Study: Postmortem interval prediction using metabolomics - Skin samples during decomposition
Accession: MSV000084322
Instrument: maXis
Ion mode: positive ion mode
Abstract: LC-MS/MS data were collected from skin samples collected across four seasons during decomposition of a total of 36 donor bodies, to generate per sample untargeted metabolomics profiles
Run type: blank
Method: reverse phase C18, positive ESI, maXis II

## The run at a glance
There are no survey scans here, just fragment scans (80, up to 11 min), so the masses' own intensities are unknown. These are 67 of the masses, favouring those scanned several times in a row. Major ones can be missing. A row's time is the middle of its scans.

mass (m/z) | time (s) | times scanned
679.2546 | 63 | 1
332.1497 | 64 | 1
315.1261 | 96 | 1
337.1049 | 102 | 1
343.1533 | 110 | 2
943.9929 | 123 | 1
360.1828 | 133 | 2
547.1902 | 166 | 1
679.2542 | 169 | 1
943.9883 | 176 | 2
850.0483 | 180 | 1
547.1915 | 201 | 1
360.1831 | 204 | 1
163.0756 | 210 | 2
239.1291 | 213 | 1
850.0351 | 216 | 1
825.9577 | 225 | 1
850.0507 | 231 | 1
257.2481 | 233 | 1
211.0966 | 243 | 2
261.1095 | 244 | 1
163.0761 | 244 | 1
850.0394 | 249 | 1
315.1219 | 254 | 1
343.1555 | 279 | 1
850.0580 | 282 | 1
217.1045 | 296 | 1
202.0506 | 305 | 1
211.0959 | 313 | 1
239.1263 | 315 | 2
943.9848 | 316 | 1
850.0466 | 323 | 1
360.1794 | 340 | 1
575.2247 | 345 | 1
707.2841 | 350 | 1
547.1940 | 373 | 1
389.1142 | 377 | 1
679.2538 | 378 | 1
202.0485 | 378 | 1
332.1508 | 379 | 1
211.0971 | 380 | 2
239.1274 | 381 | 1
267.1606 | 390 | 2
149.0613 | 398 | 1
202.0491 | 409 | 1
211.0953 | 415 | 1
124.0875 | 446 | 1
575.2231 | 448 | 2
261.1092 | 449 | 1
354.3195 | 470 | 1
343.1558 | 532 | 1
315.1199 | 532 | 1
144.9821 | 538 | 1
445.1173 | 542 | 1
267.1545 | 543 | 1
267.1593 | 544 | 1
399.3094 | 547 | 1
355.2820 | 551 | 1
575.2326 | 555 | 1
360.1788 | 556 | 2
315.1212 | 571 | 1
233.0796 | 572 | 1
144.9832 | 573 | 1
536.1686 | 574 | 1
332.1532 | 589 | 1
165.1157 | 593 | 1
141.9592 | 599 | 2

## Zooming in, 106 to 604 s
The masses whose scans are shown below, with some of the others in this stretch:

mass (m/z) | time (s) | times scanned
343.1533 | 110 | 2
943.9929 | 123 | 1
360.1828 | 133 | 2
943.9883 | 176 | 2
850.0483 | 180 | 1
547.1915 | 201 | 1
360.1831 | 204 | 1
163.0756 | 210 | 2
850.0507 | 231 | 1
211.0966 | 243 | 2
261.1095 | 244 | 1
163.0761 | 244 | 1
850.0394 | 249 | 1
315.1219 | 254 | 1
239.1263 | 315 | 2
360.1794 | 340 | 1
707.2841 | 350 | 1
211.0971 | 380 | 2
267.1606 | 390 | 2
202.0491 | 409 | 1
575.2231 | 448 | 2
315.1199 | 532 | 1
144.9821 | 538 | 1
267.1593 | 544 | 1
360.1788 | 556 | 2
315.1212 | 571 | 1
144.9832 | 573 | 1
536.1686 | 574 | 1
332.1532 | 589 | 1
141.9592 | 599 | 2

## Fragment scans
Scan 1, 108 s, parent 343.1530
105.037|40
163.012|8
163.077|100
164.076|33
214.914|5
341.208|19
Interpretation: Tentatively Di(propylene glycol) dibenzoate, CC(COCC(C)OC(=O)c1ccccc1)OC(=O)c1ccccc1 (C20H22O5, [M+H]+). This scan alone may not settle the call.
Peak formulas, by exact mass:
  m/z 163.077 C10H11O2+ loss of C10H12O3
Possible structures for C20H22O5 [M+H]+ (probability):
  Di(propylene glycol) dibenzoate, CC(COCC(C)OC(=O)c1ccccc1)OC(=O)c1ccccc1 (59%)
  2-(2-benzoyloxypropoxy)propyl benzoate, CC(COC(=O)c1ccccc1)OCC(C)OC(=O)c1ccccc1 (6%)
  3-(3-benzoyloxypropoxy)propyl benzoate, O=C(OCCCOCCCOC(=O)c1ccccc1)c1ccccc1 (5%)
  something else (30%)

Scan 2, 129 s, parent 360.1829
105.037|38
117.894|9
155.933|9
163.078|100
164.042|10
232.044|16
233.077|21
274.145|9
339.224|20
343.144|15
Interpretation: Ion formula probably C20H26NO5+. This scan alone may not settle the call. Much of the strong signal is not assigned to this ion.

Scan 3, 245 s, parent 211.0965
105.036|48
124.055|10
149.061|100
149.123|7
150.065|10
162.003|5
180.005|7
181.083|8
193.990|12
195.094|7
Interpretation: Likely 2-(2-Hydroxyethoxy)ethyl benzoate, O=C(OCCOCCO)c1ccccc1 (C11H14O4, [M+H]+). Class: Benzene and substituted derivatives. This scan alone may not settle the call.
Peak formulas, by exact mass:
  m/z 149.061 C9H9O2+ (piece *CCOC(=O)c1ccccc1)
Possible structures for C11H14O4 [M+H]+ (probability):
  2-(2-Hydroxyethoxy)ethyl benzoate, O=C(OCCOCCO)c1ccccc1 (77%)
  something else (23%)

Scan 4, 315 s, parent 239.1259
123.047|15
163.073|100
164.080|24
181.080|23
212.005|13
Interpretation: Composition C13H19O4+; not identified further. This scan alone may not settle the call. Much of the strong signal is not assigned to this ion.

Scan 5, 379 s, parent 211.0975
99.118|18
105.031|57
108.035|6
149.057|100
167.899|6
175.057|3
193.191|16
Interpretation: Ion formula probably C11H15O4+. Much of the strong signal is not assigned to this ion.

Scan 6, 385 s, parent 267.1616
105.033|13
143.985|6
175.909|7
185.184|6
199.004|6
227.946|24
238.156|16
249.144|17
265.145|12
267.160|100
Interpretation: Ion formula probably C15H23O4+. This scan alone may not settle the call.

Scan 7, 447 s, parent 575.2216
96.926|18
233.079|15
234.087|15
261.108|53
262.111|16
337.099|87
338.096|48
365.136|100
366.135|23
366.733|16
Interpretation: C31H36NaO9+; most likely C31H36O9 as [M+Na]+. No structure assigned. This scan alone may not settle the call.
Peak formulas, by exact mass:
  m/z 261.108 C13H18NaO4+

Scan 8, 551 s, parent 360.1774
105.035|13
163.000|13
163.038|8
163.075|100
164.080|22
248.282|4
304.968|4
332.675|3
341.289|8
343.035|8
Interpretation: [M+NH4]+ of C20H22O5; probably Di(propylene glycol) dibenzoate, CC(COCC(C)OC(=O)c1ccccc1)OC(=O)c1ccccc1 or a near isomer. This scan alone may not settle the call.
Peak formulas, by exact mass:
  m/z 163.075 C10H11O2+ loss of C10H15NO3
  m/z 163.038 C9H7O3+ loss of C11H19NO2
  m/z 105.035 C7H5O+
Possible structures for C20H22O5 [M+NH4]+ (probability):
  Di(propylene glycol) dibenzoate, CC(COCC(C)OC(=O)c1ccccc1)OC(=O)c1ccccc1 (46%)
  2-(2-benzoyloxypropoxy)propyl benzoate, CC(COC(=O)c1ccccc1)OCC(C)OC(=O)c1ccccc1 (19%)
  2-(1-benzoyloxypropan-2-yloxy)propyl benzoate, CC(COC(=O)c1ccccc1)OC(C)COC(=O)c1ccccc1 (9%)
  3-(3-benzoyloxypropoxy)propyl benzoate, O=C(OCCCOCCCOC(=O)c1ccccc1)c1ccccc1 (8%)
  something else (18%)

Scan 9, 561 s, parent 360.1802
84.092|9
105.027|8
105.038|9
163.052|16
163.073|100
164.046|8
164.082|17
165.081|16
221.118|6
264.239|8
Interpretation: Ion formula probably C20H26NO5+. Much of the strong signal is not assigned to this ion.

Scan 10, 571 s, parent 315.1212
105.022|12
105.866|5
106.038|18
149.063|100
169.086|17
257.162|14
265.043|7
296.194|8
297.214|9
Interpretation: Ion formula probably C18H19O5+. This scan alone may not settle the call. Much of the strong signal is not assigned to this ion.

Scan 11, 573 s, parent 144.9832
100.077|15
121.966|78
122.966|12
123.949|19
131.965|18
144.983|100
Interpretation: Ion formula probably C5H2N2NaS+. This scan alone may not settle the call. Much of the strong signal is not assigned to this ion.

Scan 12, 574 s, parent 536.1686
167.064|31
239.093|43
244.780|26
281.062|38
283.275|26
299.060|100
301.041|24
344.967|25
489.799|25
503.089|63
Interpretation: Reads as siloxane background ion. This scan alone may not settle the call.

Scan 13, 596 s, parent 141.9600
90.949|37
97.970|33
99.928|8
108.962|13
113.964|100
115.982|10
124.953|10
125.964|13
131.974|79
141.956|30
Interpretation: Reads as inorganic or metal-containing ion.

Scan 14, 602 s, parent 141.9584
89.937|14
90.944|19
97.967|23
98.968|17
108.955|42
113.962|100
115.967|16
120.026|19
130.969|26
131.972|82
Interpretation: Reads as inorganic or metal-containing ion. This scan alone may not settle the call.

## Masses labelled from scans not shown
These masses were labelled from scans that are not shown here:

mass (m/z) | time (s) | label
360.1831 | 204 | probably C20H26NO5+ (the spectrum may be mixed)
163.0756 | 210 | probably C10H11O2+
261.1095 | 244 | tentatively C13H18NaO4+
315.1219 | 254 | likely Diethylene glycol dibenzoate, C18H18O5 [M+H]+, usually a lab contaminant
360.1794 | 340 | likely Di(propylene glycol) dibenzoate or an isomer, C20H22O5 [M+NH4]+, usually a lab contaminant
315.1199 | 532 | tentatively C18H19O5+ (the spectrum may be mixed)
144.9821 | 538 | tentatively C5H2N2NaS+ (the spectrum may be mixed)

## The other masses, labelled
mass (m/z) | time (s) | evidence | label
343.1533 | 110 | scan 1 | tentatively Di(propylene glycol) dibenzoate, C20H22O5 [M+H]+, usually a lab contaminant
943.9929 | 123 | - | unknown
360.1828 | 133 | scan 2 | tentatively C20H26NO5+ (the spectrum may be mixed)
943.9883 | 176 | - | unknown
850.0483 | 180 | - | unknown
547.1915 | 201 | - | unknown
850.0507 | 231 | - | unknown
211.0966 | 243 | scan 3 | likely 2-(2-Hydroxyethoxy)ethyl benzoate, C11H14O4 [M+H]+, usually a lab contaminant
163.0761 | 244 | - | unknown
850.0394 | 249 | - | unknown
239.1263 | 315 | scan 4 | probably C13H19O4+ (the spectrum may be mixed)
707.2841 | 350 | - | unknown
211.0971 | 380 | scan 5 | tentatively C11H15O4+ (the spectrum may be mixed)
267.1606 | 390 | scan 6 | tentatively C15H23O4+
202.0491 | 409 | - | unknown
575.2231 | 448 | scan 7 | probably C31H36O9 [M+Na]+
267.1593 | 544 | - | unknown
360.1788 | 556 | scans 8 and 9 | likely Di(propylene glycol) dibenzoate or an isomer, C20H22O5 [M+NH4]+, usually a lab contaminant
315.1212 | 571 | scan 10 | tentatively C18H19O5+ (the spectrum may be mixed)
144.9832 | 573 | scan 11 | tentatively C5H2N2NaS+ (the spectrum may be mixed)
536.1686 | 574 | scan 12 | probably a siloxane background ion
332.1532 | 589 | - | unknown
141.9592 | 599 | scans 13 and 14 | probably an inorganic or metal-containing ion